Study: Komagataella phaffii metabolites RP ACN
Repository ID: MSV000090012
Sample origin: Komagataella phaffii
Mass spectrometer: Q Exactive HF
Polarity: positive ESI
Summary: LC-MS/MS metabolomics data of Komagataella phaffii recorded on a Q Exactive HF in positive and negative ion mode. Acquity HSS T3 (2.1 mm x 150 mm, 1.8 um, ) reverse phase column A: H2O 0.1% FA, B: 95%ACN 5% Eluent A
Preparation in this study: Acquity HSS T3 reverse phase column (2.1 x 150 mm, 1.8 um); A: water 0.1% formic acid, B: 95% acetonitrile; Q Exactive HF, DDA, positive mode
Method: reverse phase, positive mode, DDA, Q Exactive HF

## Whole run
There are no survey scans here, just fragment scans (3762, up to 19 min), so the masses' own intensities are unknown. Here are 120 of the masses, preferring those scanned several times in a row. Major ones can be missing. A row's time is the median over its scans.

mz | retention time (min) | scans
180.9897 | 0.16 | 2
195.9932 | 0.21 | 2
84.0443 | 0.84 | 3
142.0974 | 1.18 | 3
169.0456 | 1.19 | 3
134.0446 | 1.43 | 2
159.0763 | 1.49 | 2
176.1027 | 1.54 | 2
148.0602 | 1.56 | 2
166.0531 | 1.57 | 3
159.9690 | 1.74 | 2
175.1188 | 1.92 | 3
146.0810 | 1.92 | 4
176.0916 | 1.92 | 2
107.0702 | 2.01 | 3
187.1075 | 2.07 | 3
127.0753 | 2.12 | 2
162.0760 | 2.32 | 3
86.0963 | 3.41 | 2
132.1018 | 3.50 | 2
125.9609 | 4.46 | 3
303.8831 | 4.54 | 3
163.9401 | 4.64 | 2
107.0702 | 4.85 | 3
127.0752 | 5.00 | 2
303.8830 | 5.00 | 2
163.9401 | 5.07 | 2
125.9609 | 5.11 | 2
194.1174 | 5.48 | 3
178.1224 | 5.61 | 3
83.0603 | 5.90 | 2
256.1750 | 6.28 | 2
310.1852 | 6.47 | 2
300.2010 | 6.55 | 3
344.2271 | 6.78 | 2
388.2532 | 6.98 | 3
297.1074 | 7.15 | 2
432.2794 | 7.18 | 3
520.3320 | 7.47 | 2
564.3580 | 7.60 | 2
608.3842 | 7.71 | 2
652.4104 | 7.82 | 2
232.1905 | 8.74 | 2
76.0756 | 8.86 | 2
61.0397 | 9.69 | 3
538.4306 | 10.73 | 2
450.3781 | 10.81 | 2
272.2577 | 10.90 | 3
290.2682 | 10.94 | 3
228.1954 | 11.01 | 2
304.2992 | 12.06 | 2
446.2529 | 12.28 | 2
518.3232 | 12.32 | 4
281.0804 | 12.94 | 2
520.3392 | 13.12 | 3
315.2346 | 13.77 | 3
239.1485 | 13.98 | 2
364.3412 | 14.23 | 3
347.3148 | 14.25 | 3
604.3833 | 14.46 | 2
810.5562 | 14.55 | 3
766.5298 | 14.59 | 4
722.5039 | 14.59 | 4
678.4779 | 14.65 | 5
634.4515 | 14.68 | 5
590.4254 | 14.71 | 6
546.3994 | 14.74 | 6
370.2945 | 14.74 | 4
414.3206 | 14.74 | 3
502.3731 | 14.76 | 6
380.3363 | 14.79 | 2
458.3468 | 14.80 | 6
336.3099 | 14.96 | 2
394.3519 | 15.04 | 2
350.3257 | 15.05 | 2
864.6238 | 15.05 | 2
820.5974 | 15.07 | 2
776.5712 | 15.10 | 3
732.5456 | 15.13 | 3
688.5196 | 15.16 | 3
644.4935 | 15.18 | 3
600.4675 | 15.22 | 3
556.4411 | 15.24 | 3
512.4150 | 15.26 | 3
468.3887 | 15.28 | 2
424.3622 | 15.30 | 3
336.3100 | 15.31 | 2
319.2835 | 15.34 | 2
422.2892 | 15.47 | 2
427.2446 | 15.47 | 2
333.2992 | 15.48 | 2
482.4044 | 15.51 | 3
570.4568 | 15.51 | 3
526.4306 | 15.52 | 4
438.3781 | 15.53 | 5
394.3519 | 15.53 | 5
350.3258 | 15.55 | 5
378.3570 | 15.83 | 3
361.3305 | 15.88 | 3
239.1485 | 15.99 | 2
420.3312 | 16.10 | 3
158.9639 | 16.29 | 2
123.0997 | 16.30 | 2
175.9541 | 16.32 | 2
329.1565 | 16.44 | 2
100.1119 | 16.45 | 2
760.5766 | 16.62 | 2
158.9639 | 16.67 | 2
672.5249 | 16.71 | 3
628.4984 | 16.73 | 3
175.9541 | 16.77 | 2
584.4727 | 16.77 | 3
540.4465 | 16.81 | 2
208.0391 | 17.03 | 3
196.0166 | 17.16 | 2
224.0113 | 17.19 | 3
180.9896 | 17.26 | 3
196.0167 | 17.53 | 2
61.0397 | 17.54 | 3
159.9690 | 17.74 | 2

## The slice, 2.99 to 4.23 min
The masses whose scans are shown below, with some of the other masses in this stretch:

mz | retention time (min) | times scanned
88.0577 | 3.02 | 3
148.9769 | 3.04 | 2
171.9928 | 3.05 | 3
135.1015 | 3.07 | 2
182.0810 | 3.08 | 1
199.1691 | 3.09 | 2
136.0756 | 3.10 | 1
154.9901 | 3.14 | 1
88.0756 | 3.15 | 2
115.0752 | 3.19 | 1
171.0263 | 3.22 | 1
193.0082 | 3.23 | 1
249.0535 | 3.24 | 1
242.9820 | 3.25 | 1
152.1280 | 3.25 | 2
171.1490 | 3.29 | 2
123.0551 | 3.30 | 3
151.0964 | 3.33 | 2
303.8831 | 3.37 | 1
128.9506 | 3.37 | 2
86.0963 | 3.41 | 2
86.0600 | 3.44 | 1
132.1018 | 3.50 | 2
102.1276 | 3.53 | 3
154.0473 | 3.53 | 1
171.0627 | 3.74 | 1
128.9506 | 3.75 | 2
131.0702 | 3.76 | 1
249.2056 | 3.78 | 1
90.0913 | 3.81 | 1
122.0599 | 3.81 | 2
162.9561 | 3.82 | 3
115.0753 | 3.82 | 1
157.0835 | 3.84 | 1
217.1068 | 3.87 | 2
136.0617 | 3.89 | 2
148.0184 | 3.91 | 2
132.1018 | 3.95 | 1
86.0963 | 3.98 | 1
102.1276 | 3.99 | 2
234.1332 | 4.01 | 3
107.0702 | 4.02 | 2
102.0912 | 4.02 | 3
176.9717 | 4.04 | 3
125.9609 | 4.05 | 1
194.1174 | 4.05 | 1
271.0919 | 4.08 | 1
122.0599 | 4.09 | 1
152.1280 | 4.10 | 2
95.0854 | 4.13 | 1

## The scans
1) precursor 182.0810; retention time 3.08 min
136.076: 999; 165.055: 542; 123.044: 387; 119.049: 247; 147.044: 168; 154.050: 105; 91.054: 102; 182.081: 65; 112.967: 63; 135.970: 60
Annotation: [M+H]+, C9H11NO3, C(=O)(O)C(N)Cc1ccc(O)cc1, Tyrosine [level 2]. (Organic acids and derivatives / Carboxylic acids and derivatives).
Peaks:
182.081 = precursor
165.055 = C9H9O3+
147.044 = C9H7O2+
136.076 = C8H10NO+
123.044 = C7H7O2+
119.049 = C8H7O+
91.054 = C7H7+

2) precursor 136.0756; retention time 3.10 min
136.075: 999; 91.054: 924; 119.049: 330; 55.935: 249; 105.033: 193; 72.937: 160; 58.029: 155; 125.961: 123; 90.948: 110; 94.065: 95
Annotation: The ion is C8H10NO+. May be an in-source fragment. Estimated probability 1.00.
Peaks:
136.075 = precursor
119.049 = C8H7O+
105.033 = C7H5O+
94.065 = C6H8N+
91.054 = C7H7+
58.029 = C2H4NO+

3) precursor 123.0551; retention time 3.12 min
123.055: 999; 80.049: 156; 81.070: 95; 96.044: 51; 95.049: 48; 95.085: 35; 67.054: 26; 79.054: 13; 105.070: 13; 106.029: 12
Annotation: Tentatively Nicotinamide, NC(=O)c1cccnc1 or a related isomer (C6H6N2O, [M+H]+). Estimated probability 0.65. Class: Pyridines and derivatives.
Possible structures for C6H6N2O [M+H]+ (probability):
Nicotinamide, NC(=O)c1cccnc1 40%
something else 60%
Peaks:
123.055 = precursor
106.029 = C6H4NO+
96.044 = C5H6NO+
80.049 = C5H6N+
67.054 = C5H7+

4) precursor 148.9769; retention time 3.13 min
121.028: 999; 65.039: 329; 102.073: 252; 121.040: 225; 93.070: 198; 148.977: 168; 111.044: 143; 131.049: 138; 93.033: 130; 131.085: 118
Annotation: No formula scored well. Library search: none.

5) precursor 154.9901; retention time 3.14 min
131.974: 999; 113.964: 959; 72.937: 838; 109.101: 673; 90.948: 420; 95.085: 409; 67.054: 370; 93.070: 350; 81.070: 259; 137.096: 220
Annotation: Probably not a sample metabolite as such: iron adduct ion, FeC4H7N2O+. Estimated probability 0.95.

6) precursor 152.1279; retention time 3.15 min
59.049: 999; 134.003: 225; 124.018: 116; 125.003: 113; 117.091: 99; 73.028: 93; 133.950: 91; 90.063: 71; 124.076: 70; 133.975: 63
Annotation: Ion C6H18NO3+, likely [M+NH4]+ of C6H14O3; structure open. Estimated probability 0.93. Class: Organooxygen compounds.
Possible structures for C6H14O3 [M+NH4]+ (probability):
1,1'-oxydi-2-propanol, CC(O)COCC(C)O 7%
Diglyme, COCCOCCOC 4%
something else 89%
Peaks:
117.091 = C6H13O2+
73.028 = C3H5O2+
59.049 = C3H7O+

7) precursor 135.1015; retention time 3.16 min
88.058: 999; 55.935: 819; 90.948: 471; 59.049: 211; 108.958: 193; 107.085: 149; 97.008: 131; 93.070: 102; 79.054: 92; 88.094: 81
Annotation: The ion is C6H15O3+. This ion alone may not settle the call. Much of the strong signal is not assigned to this ion.

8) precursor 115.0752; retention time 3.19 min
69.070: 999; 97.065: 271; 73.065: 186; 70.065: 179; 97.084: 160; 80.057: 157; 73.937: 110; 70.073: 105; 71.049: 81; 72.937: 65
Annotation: Neutral losses: H2O to 97.065, C2H2O to 73.065, CH2O2 to 69.070. Small ions: 97.065 C6H9O+, 73.065 C4H9O+, 71.049 C4H7O+, 70.065 C4H8N+, 69.070 C5H9+. Possible markers: 70.065 (proline immonium). No formula scored well. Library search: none.

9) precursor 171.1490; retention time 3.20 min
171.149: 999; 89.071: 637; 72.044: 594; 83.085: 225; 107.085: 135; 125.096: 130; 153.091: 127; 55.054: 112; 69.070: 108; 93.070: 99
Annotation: Ion C9H19N2O+, likely [M+H]+ of C9H18N2O; structure open. Estimated probability 0.86.
Possible structures for C9H18N2O [M+H]+ (probability):
3-Cyclohexyl-1,1-dimethylurea, CN(C)C(=O)NC1CCCCC1 23%
something else 77%
Peaks:
171.149 = precursor
125.096 = C8H13O+
107.085 = C8H11+
93.070 = C7H9+
89.071 = C3H9N2O+
83.085 = C6H11+
72.044 = C3H6NO+
69.070 = C5H9+
55.054 = C4H7+

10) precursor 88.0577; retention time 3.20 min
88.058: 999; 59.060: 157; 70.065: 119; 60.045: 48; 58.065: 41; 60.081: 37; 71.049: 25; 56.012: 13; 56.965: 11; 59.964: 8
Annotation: No formula scored well. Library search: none.

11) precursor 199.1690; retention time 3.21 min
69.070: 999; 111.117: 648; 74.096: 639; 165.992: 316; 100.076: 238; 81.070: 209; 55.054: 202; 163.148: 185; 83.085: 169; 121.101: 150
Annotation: Ion C12H23O2+, likely [M+H]+ of C12H22O2; structure open. Estimated probability 0.85.
Peaks:
163.148 = C12H19+
121.101 = C9H13+
111.117 = C8H15+
83.085 = C6H11+
81.070 = C6H9+
69.070 = C5H9+
55.054 = C4H7+

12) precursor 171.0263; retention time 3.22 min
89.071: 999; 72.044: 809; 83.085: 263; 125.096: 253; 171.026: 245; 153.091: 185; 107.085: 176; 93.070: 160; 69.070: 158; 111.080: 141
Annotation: Best ion formula, uncertain: C5H8NaO5+. Much of the strong signal is not assigned to this ion.

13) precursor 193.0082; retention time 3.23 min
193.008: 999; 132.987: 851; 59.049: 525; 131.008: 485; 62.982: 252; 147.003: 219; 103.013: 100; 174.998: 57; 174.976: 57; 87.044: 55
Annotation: Neutral losses: CH2O2 to 147.003, C2H4O2 to 132.987. Formula candidates: C6H10O3PS+ 0.21. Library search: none.

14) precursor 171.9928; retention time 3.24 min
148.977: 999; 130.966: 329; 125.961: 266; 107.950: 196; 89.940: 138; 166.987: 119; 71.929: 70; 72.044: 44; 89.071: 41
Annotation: Reads as inorganic or metal-containing ion. Estimated probability 0.80.

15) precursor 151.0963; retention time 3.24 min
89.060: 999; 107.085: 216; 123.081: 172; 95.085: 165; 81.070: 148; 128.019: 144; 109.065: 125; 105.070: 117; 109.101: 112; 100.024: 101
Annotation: [M+H]+ of C6H14O4; best candidate, uncertain: Triethylene glycol, OCCOCCOCCO.

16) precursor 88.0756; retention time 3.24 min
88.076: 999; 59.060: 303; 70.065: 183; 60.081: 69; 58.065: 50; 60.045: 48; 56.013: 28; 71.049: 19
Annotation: Ion C4H10NO+, likely [M+H]+ of C4H9NO; structure open. Estimated probability 1.00.
Possible structures for C4H9NO [M+H]+ (probability):
Butyramide, CCCC(N)=O 14%
Isobutyramide, CC(C)C(N)=O 6%
Morpholine, C1COCCN1 5%
3-ethylaziridin-2-ol, CCC1NC1O 4%
something else 71%
Peaks:
88.076 = precursor
71.049 = C4H7O+
70.065 = C4H8N+
60.081 = C3H10N+
60.045 = C2H6NO+
58.065 = C3H8N+

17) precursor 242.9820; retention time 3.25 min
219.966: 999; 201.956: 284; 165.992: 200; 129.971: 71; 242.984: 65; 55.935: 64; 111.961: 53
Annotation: Reads as inorganic or metal-containing ion. Estimated probability 0.65.

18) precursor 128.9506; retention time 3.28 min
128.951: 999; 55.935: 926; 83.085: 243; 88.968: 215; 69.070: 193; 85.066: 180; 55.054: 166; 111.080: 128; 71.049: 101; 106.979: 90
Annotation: Probably not a sample metabolite as such: iron adduct ion, FeC2H3NO2+. A better scan would help confirm this. Estimated probability 0.95.

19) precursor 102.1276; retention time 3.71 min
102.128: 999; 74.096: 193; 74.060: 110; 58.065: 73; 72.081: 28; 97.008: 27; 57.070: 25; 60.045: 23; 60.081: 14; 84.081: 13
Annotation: Ion C6H16N+, likely [M+H]+ of C6H15N; structure open. Estimated probability 0.96. Class: Organonitrogen compounds.
Possible structures for C6H15N [M+H]+ (probability):
Triethylamine, CCN(CC)CC 43%
something else 57%
Peaks:
102.128 = precursor
74.096 = C4H12N+
72.081 = C4H10N+
60.081 = C3H10N+
58.065 = C3H8N+
57.070 = C4H9+

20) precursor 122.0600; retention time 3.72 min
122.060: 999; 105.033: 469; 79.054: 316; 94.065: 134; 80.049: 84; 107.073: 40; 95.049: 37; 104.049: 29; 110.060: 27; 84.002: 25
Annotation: The ion is C7H8NO+. Estimated probability 1.00.
Peaks:
122.060 = precursor
105.033 = C7H5O+
104.049 = C7H6N+
95.049 = C6H7O+
94.065 = C6H8N+
80.049 = C5H6N+
79.054 = C6H7+

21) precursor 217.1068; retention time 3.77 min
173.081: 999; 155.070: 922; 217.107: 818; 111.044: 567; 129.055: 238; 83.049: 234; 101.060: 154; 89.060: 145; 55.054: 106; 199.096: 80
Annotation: The ion is C10H17O5+. Estimated probability 0.99.
Peaks:
217.107 = precursor
199.096 = C10H15O4+
173.081 = C8H13O4+
155.070 = C8H11O3+
129.055 = C6H9O3+
111.044 = C6H7O2+
101.060 = C5H9O2+
89.060 = C4H9O2+
83.049 = C5H7O+
55.054 = C4H7+

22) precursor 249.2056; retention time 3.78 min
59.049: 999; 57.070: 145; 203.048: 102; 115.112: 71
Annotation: Ion C13H29O4+, likely [M+H]+ of C13H28O4; structure open. Estimated probability 0.99. Class: Organooxygen compounds.
Possible structures for C13H28O4 [M+H]+ (probability):
Tri(propylene glycol) butyl ether, CCCCOCC(C)OCC(C)OCC(C)O 11%
2-[2-(2-butoxypropoxy)propoxy]propan-1-ol, CCCCOC(C)COC(C)COC(C)CO 4%
3-[3-(3-butoxypropoxy)propoxy]propan-1-ol, CCCCOCCCOCCCOCCCO 3%
something else 82%
Peaks:
115.112 = C7H15O+
59.049 = C3H7O+
57.070 = C4H9+

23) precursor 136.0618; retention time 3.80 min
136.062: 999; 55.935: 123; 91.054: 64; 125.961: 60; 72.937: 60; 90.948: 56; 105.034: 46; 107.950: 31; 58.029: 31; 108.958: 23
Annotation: The ion is C5H6N5+.

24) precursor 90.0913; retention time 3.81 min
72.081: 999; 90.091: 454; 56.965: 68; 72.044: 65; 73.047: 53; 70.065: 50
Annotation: Tentatively Dimethylethanolamine, CN(C)CCO or a related isomer (C4H11NO, [M+H]+). Estimated probability 0.50. Class: Organonitrogen compounds.
Possible structures for C4H11NO [M+H]+ (probability):
Dimethylethanolamine, CN(C)CCO 47%
something else 53%
Peaks:
90.091 = precursor
72.081 = C4H10N+

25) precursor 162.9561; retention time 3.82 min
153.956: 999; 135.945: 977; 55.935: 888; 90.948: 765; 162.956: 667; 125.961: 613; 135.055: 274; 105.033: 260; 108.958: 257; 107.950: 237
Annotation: Reads as inorganic or metal-containing ion. Estimated probability 0.80.

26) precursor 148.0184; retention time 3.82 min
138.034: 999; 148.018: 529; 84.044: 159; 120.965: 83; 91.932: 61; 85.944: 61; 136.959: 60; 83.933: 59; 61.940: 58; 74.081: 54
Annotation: No formula scored well. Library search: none.

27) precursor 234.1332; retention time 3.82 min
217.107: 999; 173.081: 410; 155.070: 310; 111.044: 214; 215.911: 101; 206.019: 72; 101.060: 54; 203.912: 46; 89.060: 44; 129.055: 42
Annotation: The ion is C10H20NO5+. Estimated probability 1.00.
Peaks:
217.107 = C10H17O5+
173.081 = C8H13O4+
155.070 = C8H11O3+
129.055 = C6H9O3+
111.044 = C6H7O2+
101.060 = C5H9O2+
89.060 = C4H9O2+

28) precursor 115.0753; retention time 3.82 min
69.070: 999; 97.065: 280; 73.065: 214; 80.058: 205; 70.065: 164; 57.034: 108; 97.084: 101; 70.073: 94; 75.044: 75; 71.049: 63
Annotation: Neutral losses: H2O to 97.065, C2H2O to 73.065, CH2O2 to 69.070. Small ions: 97.065 C6H9O+, 75.044 C3H7O2+, 73.065 C4H9O+, 71.049 C4H7O+, 70.065 C4H8N+, 69.070 C5H9+, 57.034 C3H5O+. Possible markers: 70.065 (proline immonium). No formula scored well. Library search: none.

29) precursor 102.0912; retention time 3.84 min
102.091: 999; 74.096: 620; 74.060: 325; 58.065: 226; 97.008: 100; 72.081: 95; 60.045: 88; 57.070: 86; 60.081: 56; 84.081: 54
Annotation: The ion is C5H12NO+. Estimated probability 1.00.
Peaks:
102.091 = precursor
84.081 = C5H10N+
74.096 = C4H12N+
74.060 = C3H8NO+
72.081 = C4H10N+
60.081 = C3H10N+
60.045 = C2H6NO+
58.065 = C3H8N+
57.070 = C4H9+

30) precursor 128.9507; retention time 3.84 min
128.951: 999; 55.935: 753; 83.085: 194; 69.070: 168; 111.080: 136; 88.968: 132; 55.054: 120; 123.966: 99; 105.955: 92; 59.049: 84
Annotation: Probably not a sample metabolite as such: iron adduct ion, FeC2H3NO2+. Estimated probability 0.97.

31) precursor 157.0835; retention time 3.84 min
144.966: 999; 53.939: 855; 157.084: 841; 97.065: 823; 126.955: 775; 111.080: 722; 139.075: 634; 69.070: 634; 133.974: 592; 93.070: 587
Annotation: The ion is C6H14NaO3+. This ion alone may not settle the call. Much of the strong signal is not assigned to this ion.

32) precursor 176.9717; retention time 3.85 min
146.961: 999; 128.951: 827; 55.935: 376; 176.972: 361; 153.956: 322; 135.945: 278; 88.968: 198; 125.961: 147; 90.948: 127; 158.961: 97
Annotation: Reads as inorganic or metal-containing ion. Estimated probability 0.80.

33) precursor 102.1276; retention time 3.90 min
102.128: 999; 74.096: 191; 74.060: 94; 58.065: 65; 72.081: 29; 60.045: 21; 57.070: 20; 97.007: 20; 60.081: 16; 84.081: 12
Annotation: Ion C6H16N+, likely [M+H]+ of C6H15N; structure open. Estimated probability 0.96. Class: Organonitrogen compounds.
Possible structures for C6H15N [M+H]+ (probability):
Triethylamine, CCN(CC)CC 43%
something else 57%
Peaks:
102.128 = precursor
74.096 = C4H12N+
72.081 = C4H10N+
60.081 = C3H10N+
58.065 = C3H8N+
57.070 = C4H9+

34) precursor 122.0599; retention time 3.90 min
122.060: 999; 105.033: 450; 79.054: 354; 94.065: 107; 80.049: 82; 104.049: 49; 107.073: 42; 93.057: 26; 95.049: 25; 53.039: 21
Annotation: The ion is C7H8NO+. Estimated probability 1.00. Class: Benzene and substituted derivatives.
Peaks:
122.060 = precursor
105.033 = C7H5O+
104.049 = C7H6N+
95.049 = C6H7O+
94.065 = C6H8N+
80.049 = C5H6N+
79.054 = C6H7+
53.039 = C4H5+

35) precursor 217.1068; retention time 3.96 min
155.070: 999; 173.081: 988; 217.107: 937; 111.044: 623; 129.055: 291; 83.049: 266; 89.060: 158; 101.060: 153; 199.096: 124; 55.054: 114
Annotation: The ion is C10H17O5+. Estimated probability 0.99.
Peaks:
217.107 = precursor
199.096 = C10H15O4+
173.081 = C8H13O4+
155.070 = C8H11O3+
129.055 = C6H9O3+
111.044 = C6H7O2+
101.060 = C5H9O2+
89.060 = C4H9O2+
83.049 = C5H7O+
55.054 = C4H7+

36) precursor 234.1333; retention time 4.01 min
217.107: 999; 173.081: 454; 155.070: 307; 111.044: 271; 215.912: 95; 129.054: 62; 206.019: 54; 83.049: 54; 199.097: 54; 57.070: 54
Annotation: The ion is C10H20NO5+. Estimated probability 1.00.
Peaks:
217.107 = C10H17O5+
199.097 = C10H15O4+
173.081 = C8H13O4+
155.070 = C8H11O3+
129.054 = C6H9O3+
111.044 = C6H7O2+
83.049 = C5H7O+
57.070 = C4H9+

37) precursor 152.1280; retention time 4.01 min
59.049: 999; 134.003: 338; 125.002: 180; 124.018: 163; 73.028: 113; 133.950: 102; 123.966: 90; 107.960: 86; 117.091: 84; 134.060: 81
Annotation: Ion C6H18NO3+, likely [M+NH4]+ of C6H14O3; structure open. Estimated probability 0.92. Class: Organooxygen compounds.
Possible structures for C6H14O3 [M+NH4]+ (probability):
1,1'-oxydi-2-propanol, CC(O)COCC(C)O 7%
Diglyme, COCCOCCOC 4%
something else 89%
Peaks:
117.091 = C6H13O2+
73.028 = C3H5O2+
59.049 = C3H7O+

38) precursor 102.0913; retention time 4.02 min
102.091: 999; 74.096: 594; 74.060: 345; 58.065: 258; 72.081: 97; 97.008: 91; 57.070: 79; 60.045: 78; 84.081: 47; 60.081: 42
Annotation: The ion is C5H12NO+. Estimated probability 1.00.
Peaks:
102.091 = precursor
84.081 = C5H10N+
74.096 = C4H12N+
74.060 = C3H8NO+
72.081 = C4H10N+
60.081 = C3H10N+
60.045 = C2H6NO+
58.065 = C3H8N+
57.070 = C4H9+

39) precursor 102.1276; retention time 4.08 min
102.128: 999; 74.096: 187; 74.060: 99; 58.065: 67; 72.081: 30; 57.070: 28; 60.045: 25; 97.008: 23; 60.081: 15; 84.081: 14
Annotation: Ion C6H16N+, likely [M+H]+ of C6H15N; structure open. Estimated probability 0.96. Class: Organonitrogen compounds.
Possible structures for C6H15N [M+H]+ (probability):
Triethylamine, CCN(CC)CC 43%
something else 57%
Peaks:
102.128 = precursor
74.096 = C4H12N+
72.081 = C4H10N+
60.081 = C3H10N+
58.065 = C3H8N+
57.070 = C4H9+

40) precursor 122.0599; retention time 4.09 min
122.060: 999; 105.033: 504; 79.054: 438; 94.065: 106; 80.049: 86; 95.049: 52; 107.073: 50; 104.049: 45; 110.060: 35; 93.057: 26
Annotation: The ion is C7H8NO+. Estimated probability 1.00.
Peaks:
122.060 = precursor
105.033 = C7H5O+
104.049 = C7H6N+
95.049 = C6H7O+
94.065 = C6H8N+
80.049 = C5H6N+
79.054 = C6H7+

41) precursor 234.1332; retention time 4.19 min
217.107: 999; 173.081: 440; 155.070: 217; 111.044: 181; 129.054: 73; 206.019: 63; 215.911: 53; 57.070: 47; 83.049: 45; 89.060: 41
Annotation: The ion is C10H20NO5+. Estimated probability 1.00.
Peaks:
217.107 = C10H17O5+
173.081 = C8H13O4+
155.070 = C8H11O3+
129.054 = C6H9O3+
111.044 = C6H7O2+
89.060 = C4H9O2+
83.049 = C5H7O+
57.070 = C4H9+

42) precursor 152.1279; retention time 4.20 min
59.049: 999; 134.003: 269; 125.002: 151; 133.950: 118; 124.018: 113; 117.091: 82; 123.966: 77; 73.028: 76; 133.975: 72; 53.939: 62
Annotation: Ion C6H18NO3+, likely [M+NH4]+ of C6H14O3; structure open. Estimated probability 0.92. Class: Organooxygen compounds.
Possible structures for C6H14O3 [M+NH4]+ (probability):
1,1'-oxydi-2-propanol, CC(O)COCC(C)O 7%
Diglyme, COCCOCCOC 4%
something else 89%
Peaks:
117.091 = C6H13O2+
73.028 = C3H5O2+
59.049 = C3H7O+

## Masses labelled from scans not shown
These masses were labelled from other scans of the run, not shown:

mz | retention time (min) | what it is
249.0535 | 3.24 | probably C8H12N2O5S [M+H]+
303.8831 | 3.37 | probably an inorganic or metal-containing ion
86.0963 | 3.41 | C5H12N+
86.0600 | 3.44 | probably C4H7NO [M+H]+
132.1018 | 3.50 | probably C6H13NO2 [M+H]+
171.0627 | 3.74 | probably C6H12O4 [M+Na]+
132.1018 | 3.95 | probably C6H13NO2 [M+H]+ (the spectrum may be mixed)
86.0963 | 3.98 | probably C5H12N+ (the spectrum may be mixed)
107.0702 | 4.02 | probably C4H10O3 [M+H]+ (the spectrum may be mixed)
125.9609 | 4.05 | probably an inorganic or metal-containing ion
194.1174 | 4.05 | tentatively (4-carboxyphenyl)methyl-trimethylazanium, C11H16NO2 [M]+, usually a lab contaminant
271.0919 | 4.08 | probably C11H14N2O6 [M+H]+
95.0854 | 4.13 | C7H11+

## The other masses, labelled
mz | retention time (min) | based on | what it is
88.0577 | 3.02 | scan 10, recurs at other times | unassigned (perhaps background, or a peak's tail)
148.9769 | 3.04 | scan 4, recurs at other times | unassigned (perhaps background, or a peak's tail)
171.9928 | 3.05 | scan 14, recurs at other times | probably an inorganic or metal-containing ion (perhaps background, or a peak's tail)
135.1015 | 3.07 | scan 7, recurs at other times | probably C6H15O3+ (the spectrum may be mixed) (perhaps background, or a peak's tail)
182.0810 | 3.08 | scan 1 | putatively Tyrosine, C9H11NO3 [M+H]+
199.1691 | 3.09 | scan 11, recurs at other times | probably C12H22O2 [M+H]+ (perhaps background, or a peak's tail)
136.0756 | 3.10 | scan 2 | C8H10NO+
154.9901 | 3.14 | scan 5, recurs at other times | probably an iron adduct ion (perhaps background, or a peak's tail)
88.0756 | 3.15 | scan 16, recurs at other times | probably C4H9NO [M+H]+ (perhaps background, or a peak's tail)
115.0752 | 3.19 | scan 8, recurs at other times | unassigned (perhaps background, or a peak's tail)
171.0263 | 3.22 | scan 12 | tentatively C5H8NaO5+ (the spectrum may be mixed)
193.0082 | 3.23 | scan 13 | unassigned
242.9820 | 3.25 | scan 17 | probably an inorganic or metal-containing ion
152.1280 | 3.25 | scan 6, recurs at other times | probably C6H14O3 [M+NH4]+ (perhaps background, or a peak's tail)
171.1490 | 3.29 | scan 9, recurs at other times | probably C9H18N2O [M+H]+ (perhaps background, or a peak's tail)
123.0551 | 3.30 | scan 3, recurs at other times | tentatively Nicotinamide or an isomer, C6H6N2O [M+H]+ (perhaps background, or a peak's tail)
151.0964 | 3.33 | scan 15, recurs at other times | tentatively Triethylene glycol, C6H14O4 [M+H]+, usually a lab contaminant (perhaps background, or a peak's tail)
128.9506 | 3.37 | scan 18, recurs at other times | probably an iron adduct ion (perhaps background, or a peak's tail)
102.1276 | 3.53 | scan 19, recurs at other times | probably C6H15N [M+H]+ (perhaps background, or a peak's tail)
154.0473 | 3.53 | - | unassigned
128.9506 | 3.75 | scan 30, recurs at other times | probably an iron adduct ion (perhaps background, or a peak's tail)
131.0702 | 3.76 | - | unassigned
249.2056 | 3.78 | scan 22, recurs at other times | probably C13H28O4 [M+H]+ (perhaps background, or a peak's tail)
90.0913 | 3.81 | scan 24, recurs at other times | tentatively Dimethylethanolamine or an isomer, C4H11NO [M+H]+ (perhaps background, or a peak's tail)
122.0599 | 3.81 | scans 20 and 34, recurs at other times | C7H8NO+ (perhaps background, or a peak's tail)
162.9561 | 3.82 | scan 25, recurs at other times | probably an inorganic or metal-containing ion (perhaps background, or a peak's tail)
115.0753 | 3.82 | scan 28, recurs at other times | unassigned (perhaps background, or a peak's tail)
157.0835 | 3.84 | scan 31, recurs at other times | probably C6H14NaO3+ (the spectrum may be mixed) (perhaps background, or a peak's tail)
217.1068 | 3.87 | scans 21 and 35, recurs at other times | C10H17O5+ (perhaps background, or a peak's tail)
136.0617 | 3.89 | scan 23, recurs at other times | probably C5H6N5+ (perhaps background, or a peak's tail)
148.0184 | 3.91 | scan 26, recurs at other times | unassigned (perhaps background, or a peak's tail)
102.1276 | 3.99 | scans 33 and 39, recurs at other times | probably C6H15N [M+H]+ (perhaps background, or a peak's tail)
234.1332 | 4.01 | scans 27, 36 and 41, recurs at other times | C10H20NO5+ (perhaps background, or a peak's tail)
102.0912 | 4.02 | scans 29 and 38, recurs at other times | C5H12NO+ (perhaps background, or a peak's tail)
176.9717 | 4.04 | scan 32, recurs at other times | probably an inorganic or metal-containing ion (perhaps background, or a peak's tail)
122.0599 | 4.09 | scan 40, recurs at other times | C7H8NO+ (perhaps background, or a peak's tail)
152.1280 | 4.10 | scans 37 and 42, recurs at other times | probably C6H14O3 [M+NH4]+ (perhaps background, or a peak's tail)